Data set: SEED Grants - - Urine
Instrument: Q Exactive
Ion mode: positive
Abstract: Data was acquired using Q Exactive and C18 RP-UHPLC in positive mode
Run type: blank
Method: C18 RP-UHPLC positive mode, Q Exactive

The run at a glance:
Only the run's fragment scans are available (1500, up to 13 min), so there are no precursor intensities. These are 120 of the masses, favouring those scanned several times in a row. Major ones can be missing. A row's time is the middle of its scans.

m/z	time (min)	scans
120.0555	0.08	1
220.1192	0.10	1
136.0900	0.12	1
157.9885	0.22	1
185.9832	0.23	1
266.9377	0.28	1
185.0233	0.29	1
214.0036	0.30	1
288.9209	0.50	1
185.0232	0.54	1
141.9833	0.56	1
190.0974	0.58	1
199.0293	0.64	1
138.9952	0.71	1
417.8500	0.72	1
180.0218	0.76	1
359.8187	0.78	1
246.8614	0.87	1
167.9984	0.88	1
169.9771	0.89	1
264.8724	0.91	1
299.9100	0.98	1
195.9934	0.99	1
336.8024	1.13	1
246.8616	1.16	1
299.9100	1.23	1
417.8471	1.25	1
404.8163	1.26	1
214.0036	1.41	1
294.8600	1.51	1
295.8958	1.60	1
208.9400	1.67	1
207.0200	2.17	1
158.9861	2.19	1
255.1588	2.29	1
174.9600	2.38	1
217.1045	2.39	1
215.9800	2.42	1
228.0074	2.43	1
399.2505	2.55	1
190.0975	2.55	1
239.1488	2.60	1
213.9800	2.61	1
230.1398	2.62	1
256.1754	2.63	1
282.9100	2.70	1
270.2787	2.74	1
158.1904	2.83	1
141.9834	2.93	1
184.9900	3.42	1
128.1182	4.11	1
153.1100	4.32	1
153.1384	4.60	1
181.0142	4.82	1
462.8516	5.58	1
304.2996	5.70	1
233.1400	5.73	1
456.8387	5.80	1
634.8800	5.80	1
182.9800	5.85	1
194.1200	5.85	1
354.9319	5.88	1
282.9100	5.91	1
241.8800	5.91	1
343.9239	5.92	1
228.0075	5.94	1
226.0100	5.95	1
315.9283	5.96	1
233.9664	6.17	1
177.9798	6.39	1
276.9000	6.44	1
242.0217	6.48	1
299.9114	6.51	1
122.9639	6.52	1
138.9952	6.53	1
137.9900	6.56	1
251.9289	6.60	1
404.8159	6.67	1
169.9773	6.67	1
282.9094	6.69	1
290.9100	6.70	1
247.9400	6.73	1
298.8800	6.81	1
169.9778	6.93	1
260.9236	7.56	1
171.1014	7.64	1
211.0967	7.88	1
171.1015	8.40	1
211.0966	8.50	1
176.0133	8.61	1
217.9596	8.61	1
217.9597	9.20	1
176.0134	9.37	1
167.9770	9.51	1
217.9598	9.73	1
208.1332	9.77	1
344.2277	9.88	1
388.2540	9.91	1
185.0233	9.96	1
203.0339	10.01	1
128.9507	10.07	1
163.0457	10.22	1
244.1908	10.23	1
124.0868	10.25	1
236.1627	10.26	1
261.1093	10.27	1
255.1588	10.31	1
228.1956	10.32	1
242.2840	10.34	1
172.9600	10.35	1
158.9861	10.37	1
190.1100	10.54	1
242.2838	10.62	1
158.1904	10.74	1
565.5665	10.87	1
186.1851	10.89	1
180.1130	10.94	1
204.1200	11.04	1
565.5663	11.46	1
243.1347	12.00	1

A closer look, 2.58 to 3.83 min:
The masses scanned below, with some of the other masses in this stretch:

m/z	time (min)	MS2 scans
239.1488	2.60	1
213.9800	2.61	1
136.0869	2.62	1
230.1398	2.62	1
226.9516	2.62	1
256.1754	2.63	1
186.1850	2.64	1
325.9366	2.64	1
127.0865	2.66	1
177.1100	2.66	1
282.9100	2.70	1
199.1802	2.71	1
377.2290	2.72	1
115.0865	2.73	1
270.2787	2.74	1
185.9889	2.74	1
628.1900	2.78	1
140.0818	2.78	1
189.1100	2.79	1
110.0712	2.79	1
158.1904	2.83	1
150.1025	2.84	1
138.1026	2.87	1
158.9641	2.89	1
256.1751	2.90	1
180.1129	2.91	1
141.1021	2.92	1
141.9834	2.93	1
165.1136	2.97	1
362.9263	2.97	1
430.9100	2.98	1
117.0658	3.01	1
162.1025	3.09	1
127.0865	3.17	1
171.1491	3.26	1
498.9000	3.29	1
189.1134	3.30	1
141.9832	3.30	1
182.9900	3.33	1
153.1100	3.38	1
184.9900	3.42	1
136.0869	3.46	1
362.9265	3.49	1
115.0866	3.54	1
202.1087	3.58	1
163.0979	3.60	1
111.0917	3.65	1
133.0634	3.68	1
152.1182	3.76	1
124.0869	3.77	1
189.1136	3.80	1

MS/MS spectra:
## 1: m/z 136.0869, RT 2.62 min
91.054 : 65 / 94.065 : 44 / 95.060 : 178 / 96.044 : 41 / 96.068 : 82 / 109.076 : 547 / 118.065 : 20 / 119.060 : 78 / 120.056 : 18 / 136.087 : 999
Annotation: The ion is C7H10N3+. Confidence 1.00.
Annotated peaks:
- 94.065 C6H8N+ loss of CH2N2
- 95.060 C5H7N2+ loss of C2H3N
- 109.076 C6H9N2+ loss of HCN
- 119.060 C7H7N2+ loss of NH3
- 136.087 C7H10N3+ precursor

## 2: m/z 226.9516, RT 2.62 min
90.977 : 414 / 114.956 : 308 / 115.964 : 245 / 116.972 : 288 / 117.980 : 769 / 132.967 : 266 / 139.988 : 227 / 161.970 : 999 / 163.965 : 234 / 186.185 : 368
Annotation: Reads as salt cluster ion. Confidence 0.80.

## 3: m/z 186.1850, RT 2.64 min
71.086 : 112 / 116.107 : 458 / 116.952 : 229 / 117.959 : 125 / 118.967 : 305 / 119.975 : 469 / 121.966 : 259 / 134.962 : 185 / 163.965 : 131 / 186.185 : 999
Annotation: Ion C11H24NO+, likely [M+H]+ of C11H23NO; structure open.

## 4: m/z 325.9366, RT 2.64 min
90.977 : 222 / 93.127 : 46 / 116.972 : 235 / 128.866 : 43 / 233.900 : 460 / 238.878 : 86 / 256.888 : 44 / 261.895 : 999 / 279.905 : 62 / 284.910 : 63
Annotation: Reads as inorganic or metal-containing ion. Confidence 0.80.

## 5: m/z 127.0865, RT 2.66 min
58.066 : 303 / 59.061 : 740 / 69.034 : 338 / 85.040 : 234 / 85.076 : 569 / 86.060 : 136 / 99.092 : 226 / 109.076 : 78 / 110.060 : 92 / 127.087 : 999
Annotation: The ion is C6H11N2O+. Confidence 1.00.
Annotated peaks:
- 58.066 C3H8N+ loss of C3H3NO
- 59.061 C2H7N2+ loss of C4H4O
- 69.034 C4H5O+ loss of C2H6N2
- 85.040 C3H5N2O+ loss of C3H6
- 85.076 C4H9N2+ loss of C2H2O
- 86.060 C4H8NO+ loss of C2H3N
- 99.092 C5H11N2+ loss of CO
- 109.076 C6H9N2+ loss of H2O
- 110.060 C6H8NO+ loss of NH3
- 127.087 C6H11N2O+ precursor

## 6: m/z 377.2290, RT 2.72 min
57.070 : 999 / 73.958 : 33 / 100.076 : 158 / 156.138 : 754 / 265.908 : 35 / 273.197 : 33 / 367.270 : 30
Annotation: Not annotated.

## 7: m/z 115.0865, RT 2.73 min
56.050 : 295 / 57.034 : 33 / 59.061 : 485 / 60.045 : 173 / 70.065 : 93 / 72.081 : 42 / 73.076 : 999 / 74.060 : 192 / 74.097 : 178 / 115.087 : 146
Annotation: Ion C5H11N2O+, likely [M+H]+ of C5H10N2O; structure open. Confidence 0.89.
Structure candidates for C5H10N2O [M+H]+, most likely first:
- N-(1-aminopropylidene)acetamide, CCC(N)=NC(C)=O (6%)
- N-ethanimidoyl-N-methylacetamide, CC(=N)N(C)C(C)=O (5%)
- none of these (89%)
Annotated peaks:
- 56.050 C3H6N+ loss of C2H5NO
- 59.061 C2H7N2+ loss of C3H4O
- 60.045 C2H6NO+ loss of C3H5N
- 70.065 C4H8N+ loss of CH3NO
- 72.081 C4H10N+ loss of HNCO
- 73.076 C3H9N2+ loss of C2H2O
- 74.060 C3H8NO+ loss of C2H3N
- 115.087 C5H11N2O+ precursor

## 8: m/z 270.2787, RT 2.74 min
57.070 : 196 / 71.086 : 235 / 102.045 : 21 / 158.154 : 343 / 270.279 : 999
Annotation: Ion C17H36NO+, likely [M+H]+ of C17H35NO; structure open. Confidence 0.97.
Structure candidates for C17H35NO [M+H]+, most likely first:
- N,N-bis(2-ethylhexyl)formamide, CCCCC(CC)CN(C=O)CC(CC)CCCC (15%)
- N,N-dioctylformamide, CCCCCCCCN(C=O)CCCCCCCC (6%)
- N-octylnonanamide, CCCCCCCCNC(=O)CCCCCCCC (4%)
- none of these (75%)
Annotated peaks:
- 57.070 C4H9+
- 71.086 C5H11+ loss of C12H25NO
- 158.154 C9H20NO+ loss of C8H16
- 270.279 C17H36NO+ precursor

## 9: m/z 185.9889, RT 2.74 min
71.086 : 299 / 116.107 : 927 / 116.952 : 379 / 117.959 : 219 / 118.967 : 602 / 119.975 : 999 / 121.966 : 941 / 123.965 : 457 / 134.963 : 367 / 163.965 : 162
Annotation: No confident match or formula.

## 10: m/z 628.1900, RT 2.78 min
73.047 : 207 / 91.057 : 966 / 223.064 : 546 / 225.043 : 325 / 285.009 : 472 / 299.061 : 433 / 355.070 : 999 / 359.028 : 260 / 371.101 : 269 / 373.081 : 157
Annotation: Reads as siloxane background ion. Confidence 0.95.

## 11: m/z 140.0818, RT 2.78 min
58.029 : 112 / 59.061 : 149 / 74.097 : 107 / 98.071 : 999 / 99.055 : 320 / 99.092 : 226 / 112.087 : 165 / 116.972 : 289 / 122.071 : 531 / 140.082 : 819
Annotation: The ion is C6H10N3O+. Confidence 0.99.
Annotated peaks:
- 58.029 C2H4NO+ loss of C4H6N2
- 59.061 C2H7N2+ loss of C4H3NO
- 98.071 C4H8N3+ loss of C2H2O
- 99.055 C4H7N2O+ loss of C2H3N
- 112.087 C5H10N3+ loss of CO
- 122.071 C6H8N3+ loss of H2O
- 140.082 C6H10N3O+ precursor

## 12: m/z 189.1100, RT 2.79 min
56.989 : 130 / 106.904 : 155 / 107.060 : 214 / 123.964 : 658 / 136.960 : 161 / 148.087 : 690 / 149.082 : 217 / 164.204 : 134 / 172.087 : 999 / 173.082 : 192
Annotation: Unassigned.

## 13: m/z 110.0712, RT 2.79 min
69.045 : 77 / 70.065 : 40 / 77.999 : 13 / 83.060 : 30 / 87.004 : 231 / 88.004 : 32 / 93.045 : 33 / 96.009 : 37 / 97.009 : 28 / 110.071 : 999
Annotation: The ion is C5H8N3+. This scan alone may not settle the call.

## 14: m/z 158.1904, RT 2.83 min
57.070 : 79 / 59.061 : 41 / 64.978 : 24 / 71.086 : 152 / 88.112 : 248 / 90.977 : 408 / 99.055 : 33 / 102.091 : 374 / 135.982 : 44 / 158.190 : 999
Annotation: The ion is C10H24N+.

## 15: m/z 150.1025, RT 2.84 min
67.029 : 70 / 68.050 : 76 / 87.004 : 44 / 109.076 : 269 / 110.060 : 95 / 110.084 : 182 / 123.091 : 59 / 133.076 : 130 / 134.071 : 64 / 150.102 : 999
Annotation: The ion is C8H12N3+. Confidence 0.98.
Annotated peaks:
- 67.029 C3H3N2+ loss of C5H9N
- 68.050 C4H6N+ loss of C4H6N2
- 109.076 C6H9N2+ loss of C2H3N
- 123.091 C7H11N2+ loss of HCN
- 133.076 C8H9N2+ loss of NH3
- 134.071 C7H8N3+ loss of CH4
- 150.102 C8H12N3+ precursor

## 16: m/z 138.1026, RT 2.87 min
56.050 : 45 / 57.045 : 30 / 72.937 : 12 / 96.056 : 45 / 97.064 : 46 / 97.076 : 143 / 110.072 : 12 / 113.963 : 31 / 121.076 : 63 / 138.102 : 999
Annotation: The ion is C7H12N3+. Confidence 1.00.
Annotated peaks:
- 56.050 C3H6N+ loss of C4H6N2
- 57.045 C2H5N2+ loss of C5H7N
- 96.056 C4H6N3+ loss of C3H6
- 97.076 C5H9N2+ loss of C2H3N
- 110.072 C5H8N3+ loss of C2H4
- 121.076 C7H9N2+ loss of NH3
- 138.102 C7H12N3+ precursor

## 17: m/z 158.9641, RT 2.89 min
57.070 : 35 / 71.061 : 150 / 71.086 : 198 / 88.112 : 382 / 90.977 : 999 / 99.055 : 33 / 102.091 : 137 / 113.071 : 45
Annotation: Unknown.

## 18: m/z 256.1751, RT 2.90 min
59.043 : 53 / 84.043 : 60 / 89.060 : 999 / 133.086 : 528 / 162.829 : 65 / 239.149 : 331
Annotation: Likely pentaethylene glycol, OCCOCCOCCOCCOCCO or a close isomer (C10H22O6, [M+NH4]+). Confidence 0.74. Class: Organooxygen compounds.
Structure candidates for C10H22O6 [M+NH4]+, most likely first:
- pentaethylene glycol, OCCOCCOCCOCCOCCO (45%)
- none of these (55%)
Annotated peaks:
- 89.060 C4H9O2+
- 133.086 C6H13O3+
- 239.149 C10H23O6+ loss of NH3

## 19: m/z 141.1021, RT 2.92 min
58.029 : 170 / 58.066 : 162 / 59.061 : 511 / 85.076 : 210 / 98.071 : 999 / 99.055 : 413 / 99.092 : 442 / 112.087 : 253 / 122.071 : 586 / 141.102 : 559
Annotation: Ion formula probably C7H13N2O+. Confidence 0.51.
Annotated peaks:
- 58.029 C2H4NO+ loss of C5H9N
- 58.066 C3H8N+ loss of C4H5NO
- 59.061 C2H7N2+ loss of C5H6O
- 85.076 C4H9N2+ loss of C3H4O
- 99.055 C4H7N2O+ loss of C3H6
- 99.092 C5H11N2+ loss of C2H2O
- 141.102 C7H13N2O+ precursor

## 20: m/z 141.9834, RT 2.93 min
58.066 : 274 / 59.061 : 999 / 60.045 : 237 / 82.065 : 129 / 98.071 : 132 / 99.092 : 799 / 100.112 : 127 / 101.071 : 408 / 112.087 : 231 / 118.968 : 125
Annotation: Unknown.

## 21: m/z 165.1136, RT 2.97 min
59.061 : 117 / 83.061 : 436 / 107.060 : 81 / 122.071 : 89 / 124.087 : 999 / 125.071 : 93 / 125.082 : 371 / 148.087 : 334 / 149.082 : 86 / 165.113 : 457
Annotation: The ion is C8H13N4+. Confidence 1.00.
Annotated peaks:
- 59.061 C2H7N2+ loss of C6H6N2
- 83.061 C4H7N2+ loss of C4H6N2
- 107.060 C6H7N2+ loss of C2H6N2
- 122.071 C6H8N3+ loss of C2H5N
- 124.087 C6H10N3+ loss of C2H3N
- 125.082 C5H9N4+ loss of C3H4
- 148.087 C8H10N3+ loss of NH3
- 149.082 C7H9N4+ loss of CH4
- 165.113 C8H13N4+ precursor

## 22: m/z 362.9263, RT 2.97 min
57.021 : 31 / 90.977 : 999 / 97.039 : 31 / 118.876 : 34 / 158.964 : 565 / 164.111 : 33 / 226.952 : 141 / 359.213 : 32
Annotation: Reads as salt cluster ion. Confidence 0.94.

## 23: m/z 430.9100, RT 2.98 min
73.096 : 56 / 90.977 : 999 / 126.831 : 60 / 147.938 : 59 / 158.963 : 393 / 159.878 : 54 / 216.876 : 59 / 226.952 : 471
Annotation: Reads as salt cluster ion. Confidence 0.80.

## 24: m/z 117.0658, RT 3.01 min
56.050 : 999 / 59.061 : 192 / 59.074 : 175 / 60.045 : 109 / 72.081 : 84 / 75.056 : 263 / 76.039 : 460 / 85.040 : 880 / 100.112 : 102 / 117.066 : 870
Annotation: The ion is C4H9N2O2+. Confidence 1.00.
Annotated peaks:
- 56.050 C3H6N+ loss of CH3NO2
- 59.061 C2H7N2+ loss of C2H2O2
- 60.045 C2H6NO+ loss of C2H3NO
- 75.056 C2H7N2O+ loss of C2H2O
- 76.039 C2H6NO2+ loss of C2H3N
- 85.040 C3H5N2O+ loss of CH4O
- 117.066 C4H9N2O2+ precursor

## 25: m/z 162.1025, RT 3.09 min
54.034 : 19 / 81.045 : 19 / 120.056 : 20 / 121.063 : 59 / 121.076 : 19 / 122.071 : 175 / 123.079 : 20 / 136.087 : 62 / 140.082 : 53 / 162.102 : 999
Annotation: The ion is C9H12N3+. Confidence 0.99.
Annotated peaks:
- 54.034 C3H4N+ loss of C6H8N2
- 81.045 C4H5N2+ loss of C5H7N
- 120.056 C6H6N3+ loss of C3H6
- 121.063 C6H7N3+•
- 121.076 C7H9N2+ loss of C2H3N
- 122.071 C6H8N3+ loss of C3H4
- 123.079 C6H9N3+•
- 136.087 C7H10N3+ loss of C2H2
- 162.102 C9H12N3+ precursor

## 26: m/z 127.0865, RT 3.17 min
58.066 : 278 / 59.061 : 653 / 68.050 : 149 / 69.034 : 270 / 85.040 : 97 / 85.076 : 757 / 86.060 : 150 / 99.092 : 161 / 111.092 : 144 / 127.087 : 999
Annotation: The ion is C6H11N2O+. Confidence 1.00.
Annotated peaks:
- 58.066 C3H8N+ loss of C3H3NO
- 59.061 C2H7N2+ loss of C4H4O
- 68.050 C4H6N+ loss of C2H5NO
- 69.034 C4H5O+ loss of C2H6N2
- 85.040 C3H5N2O+ loss of C3H6
- 85.076 C4H9N2+ loss of C2H2O
- 86.060 C4H8NO+ loss of C2H3N
- 99.092 C5H11N2+ loss of CO
- 127.087 C6H11N2O+ precursor

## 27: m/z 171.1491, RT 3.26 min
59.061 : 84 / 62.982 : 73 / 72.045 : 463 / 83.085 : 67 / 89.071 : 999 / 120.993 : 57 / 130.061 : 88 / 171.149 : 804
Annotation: Ion C9H19N2O+, likely [M+H]+ of C9H18N2O; structure open. Confidence 0.92.
Structure candidates for C9H18N2O [M+H]+, most likely first:
- 3-Cyclohexyl-1,1-dimethylurea, CN(C)C(=O)NC1CCCCC1 (26%)
- none of these (74%)
Annotated peaks:
- 59.061 C2H7N2+ loss of C7H12O
- 72.045 C3H6NO+ loss of C6H13N
- 83.085 C6H11+ loss of C3H8N2O
- 89.071 C3H9N2O+ loss of C6H10
- 171.149 C9H19N2O+ precursor

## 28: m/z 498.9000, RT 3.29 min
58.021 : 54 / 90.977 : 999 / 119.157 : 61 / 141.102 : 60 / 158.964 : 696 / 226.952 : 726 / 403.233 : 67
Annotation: Reads as salt cluster ion. Confidence 0.96.

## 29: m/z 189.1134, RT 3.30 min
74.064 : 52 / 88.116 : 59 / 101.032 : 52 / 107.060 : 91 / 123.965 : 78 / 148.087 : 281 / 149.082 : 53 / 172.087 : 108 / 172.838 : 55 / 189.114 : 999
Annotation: The ion is C10H13N4+. Confidence 0.99.
Annotated peaks:
- 107.060 C6H7N2+ loss of C4H6N2
- 148.087 C8H10N3+ loss of C2H3N
- 149.082 C7H9N4+ loss of C3H4
- 172.087 C10H10N3+ loss of NH3
- 189.114 C10H13N4+ precursor

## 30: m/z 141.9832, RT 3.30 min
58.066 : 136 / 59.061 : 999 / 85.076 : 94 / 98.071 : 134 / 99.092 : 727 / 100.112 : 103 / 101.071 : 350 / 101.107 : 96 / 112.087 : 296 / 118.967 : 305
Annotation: Unassigned.

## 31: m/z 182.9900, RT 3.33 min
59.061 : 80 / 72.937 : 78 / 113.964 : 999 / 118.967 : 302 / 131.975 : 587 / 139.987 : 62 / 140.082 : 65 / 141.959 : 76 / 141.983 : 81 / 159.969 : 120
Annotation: Reads as inorganic or metal-containing ion. Confidence 0.80.

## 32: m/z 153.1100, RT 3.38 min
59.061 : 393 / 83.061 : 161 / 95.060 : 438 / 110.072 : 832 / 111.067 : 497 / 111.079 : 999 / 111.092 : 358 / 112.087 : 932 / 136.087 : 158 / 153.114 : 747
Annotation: No confident match or formula.

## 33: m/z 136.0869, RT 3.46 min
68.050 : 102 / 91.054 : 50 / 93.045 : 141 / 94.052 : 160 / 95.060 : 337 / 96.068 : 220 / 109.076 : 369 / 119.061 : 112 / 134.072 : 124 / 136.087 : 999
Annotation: The ion is C7H10N3+. Confidence 1.00.
Annotated peaks:
- 68.050 C4H6N+ loss of C3H4N2
- 93.045 C5H5N2+ loss of C2H5N
- 94.052 C5H6N2+•
- 95.060 C5H7N2+ loss of C2H3N
- 109.076 C6H9N2+ loss of HCN
- 119.061 C7H7N2+ loss of NH3
- 136.087 C7H10N3+ precursor

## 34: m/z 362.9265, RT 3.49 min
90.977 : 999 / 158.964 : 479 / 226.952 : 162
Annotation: Reads as salt cluster ion. Confidence 0.94.

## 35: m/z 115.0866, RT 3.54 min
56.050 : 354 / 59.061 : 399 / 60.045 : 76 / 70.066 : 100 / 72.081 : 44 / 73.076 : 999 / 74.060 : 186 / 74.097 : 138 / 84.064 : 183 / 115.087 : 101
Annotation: Ion C5H11N2O+, likely [M+H]+ of C5H10N2O; structure open. Confidence 0.74.
Annotated peaks:
- 56.050 C3H6N+ loss of C2H5NO
- 59.061 C2H7N2+ loss of C3H4O
- 60.045 C2H6NO+ loss of C3H5N
- 70.066 C4H8N+ loss of CH3NO
- 72.081 C4H10N+ loss of HNCO
- 73.076 C3H9N2+ loss of C2H2O
- 74.060 C3H8NO+ loss of C2H3N
- 115.087 C5H11N2O+ precursor

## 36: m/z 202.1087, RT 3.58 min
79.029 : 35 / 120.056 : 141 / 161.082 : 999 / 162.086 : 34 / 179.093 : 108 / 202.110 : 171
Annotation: The ion is C10H12N5+. Confidence 0.99.
Annotated peaks:
- 120.056 C6H6N3+ loss of C4H6N2
- 161.082 C8H9N4+ loss of C2H3N
- 202.110 C10H12N5+ precursor

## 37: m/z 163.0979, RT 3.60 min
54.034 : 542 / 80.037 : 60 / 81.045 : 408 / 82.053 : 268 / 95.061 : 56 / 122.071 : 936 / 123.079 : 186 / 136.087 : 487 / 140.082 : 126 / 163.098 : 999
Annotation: The ion is C8H11N4+. Confidence 1.00.
Annotated peaks:
- 54.034 C3H4N+ loss of C5H7N3
- 81.045 C4H5N2+ loss of C4H6N2
- 95.061 C5H7N2+ loss of C3H4N2
- 122.071 C6H8N3+ loss of C2H3N
- 123.079 C6H9N3+•
- 136.087 C7H10N3+ loss of HCN
- 163.098 C8H11N4+ precursor

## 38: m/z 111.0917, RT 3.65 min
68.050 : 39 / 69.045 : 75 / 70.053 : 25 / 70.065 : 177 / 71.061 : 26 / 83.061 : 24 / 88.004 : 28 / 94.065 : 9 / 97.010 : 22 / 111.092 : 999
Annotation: The ion is C6H11N2+. Confidence 1.00.
Annotated peaks:
- 68.050 C4H6N+ loss of C2H5N
- 69.045 C3H5N2+ loss of C3H6
- 70.065 C4H8N+ loss of C2H3N
- 71.061 C3H7N2+ loss of C3H4
- 83.061 C4H7N2+ loss of C2H4
- 94.065 C6H8N+ loss of NH3
- 111.092 C6H11N2+ precursor

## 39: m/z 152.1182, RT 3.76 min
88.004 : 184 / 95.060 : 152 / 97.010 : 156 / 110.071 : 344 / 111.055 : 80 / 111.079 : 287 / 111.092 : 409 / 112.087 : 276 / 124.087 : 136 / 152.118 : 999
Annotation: The ion is C8H14N3+. Confidence 0.99.
Annotated peaks:
- 95.060 C5H7N2+ loss of C3H7N
- 110.071 C5H8N3+ loss of C3H6
- 111.092 C6H11N2+ loss of C2H3N
- 112.087 C5H10N3+ loss of C3H4
- 124.087 C6H10N3+ loss of C2H4
- 152.118 C8H14N3+ precursor

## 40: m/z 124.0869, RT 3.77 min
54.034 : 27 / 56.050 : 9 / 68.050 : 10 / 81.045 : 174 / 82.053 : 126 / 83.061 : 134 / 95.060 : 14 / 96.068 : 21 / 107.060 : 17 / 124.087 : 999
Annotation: The ion is C6H10N3+. Confidence 1.00.
Annotated peaks:
- 54.034 C3H4N+ loss of C3H6N2
- 56.050 C3H6N+ loss of C3H4N2
- 68.050 C4H6N+ loss of C2H4N2
- 81.045 C4H5N2+ loss of C2H5N
- 83.061 C4H7N2+ loss of C2H3N
- 95.060 C5H7N2+ loss of CH3N
- 107.060 C6H7N2+ loss of NH3
- 124.087 C6H10N3+ precursor

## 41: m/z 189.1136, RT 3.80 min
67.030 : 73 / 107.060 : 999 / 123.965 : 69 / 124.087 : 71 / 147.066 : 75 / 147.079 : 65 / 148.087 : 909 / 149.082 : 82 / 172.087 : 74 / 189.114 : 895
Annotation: The ion is C10H13N4+. Confidence 0.99.
Annotated peaks:
- 67.030 C3H3N2+ loss of C7H10N2
- 107.060 C6H7N2+ loss of C4H6N2
- 124.087 C6H10N3+ loss of C4H3N
- 147.066 C7H7N4+ loss of C3H6
- 148.087 C8H10N3+ loss of C2H3N
- 149.082 C7H9N4+ loss of C3H4
- 172.087 C10H10N3+ loss of NH3
- 189.114 C10H13N4+ precursor

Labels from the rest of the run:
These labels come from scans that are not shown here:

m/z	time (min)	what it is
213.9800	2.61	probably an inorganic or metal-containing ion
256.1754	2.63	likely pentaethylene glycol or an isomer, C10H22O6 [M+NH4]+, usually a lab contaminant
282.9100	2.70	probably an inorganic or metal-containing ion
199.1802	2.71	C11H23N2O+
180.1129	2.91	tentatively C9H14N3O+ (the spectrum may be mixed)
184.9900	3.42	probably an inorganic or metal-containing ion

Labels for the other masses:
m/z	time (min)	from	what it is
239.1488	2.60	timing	probably [M+H]+ of the molecule that gives 256.1754 (likely pentaethylene glycol or an isomer), usually a lab contaminant
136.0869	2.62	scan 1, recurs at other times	C7H10N3+ (perhaps background, or a peak's tail)
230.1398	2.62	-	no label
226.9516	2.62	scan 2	probably a salt cluster ion
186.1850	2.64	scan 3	probably C11H23NO [M+H]+
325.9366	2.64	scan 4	probably an inorganic or metal-containing ion
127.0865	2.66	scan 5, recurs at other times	C6H11N2O+ (perhaps background, or a peak's tail)
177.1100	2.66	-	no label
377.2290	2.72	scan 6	no label
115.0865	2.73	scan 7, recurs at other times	probably C5H10N2O [M+H]+ (perhaps background, or a peak's tail)
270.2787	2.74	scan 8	probably C17H35NO [M+H]+
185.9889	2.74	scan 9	no label
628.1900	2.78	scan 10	probably a siloxane background ion
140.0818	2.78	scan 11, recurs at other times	C6H10N3O+ (perhaps background, or a peak's tail)
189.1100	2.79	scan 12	no label
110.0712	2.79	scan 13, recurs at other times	probably C5H8N3+ (perhaps background, or a peak's tail)
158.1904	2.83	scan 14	probably C10H24N+
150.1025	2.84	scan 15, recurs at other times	C8H12N3+ (perhaps background, or a peak's tail)
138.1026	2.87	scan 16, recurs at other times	C7H12N3+ (perhaps background, or a peak's tail)
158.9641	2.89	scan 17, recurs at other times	no label (perhaps background, or a peak's tail)
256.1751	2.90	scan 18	likely pentaethylene glycol or an isomer, C10H22O6 [M+NH4]+, usually a lab contaminant
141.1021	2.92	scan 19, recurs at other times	tentatively C7H13N2O+ (perhaps background, or a peak's tail)
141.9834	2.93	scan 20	no label
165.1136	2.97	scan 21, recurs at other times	C8H13N4+ (perhaps background, or a peak's tail)
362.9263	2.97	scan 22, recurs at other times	probably a salt cluster ion (perhaps background, or a peak's tail)
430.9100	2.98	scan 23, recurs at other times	probably a salt cluster ion (perhaps background, or a peak's tail)
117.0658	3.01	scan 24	C4H9N2O2+
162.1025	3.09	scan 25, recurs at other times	C9H12N3+ (perhaps background, or a peak's tail)
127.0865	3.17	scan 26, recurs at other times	C6H11N2O+ (perhaps background, or a peak's tail)
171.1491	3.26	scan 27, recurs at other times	probably C9H18N2O [M+H]+ (perhaps background, or a peak's tail)
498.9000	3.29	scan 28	probably a salt cluster ion
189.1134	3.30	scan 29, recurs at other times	C10H13N4+ (perhaps background, or a peak's tail)
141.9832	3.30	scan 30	no label
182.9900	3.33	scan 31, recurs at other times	probably an inorganic or metal-containing ion (perhaps background, or a peak's tail)
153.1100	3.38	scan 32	no label
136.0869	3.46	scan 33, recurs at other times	C7H10N3+ (perhaps background, or a peak's tail)
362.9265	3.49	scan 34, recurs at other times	probably a salt cluster ion (perhaps background, or a peak's tail)
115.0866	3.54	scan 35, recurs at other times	probably C5H10N2O [M+H]+ (perhaps background, or a peak's tail)
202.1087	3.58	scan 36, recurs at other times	C10H12N5+ (perhaps background, or a peak's tail)
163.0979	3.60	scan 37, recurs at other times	C8H11N4+ (perhaps background, or a peak's tail)
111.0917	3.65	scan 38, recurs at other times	C6H11N2+ (perhaps background, or a peak's tail)
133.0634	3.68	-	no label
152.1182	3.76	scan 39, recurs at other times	C8H14N3+ (perhaps background, or a peak's tail)
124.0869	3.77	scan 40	C6H10N3+
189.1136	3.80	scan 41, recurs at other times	C10H13N4+ (perhaps background, or a peak's tail)

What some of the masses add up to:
- At 2.63 min, 2 masses probably come from one molecule, likely pentaethylene glycol or an isomer (C10H22O6), usually a lab contaminant: 256.1754 [M+NH4]+ and 239.1488 [M+H]+.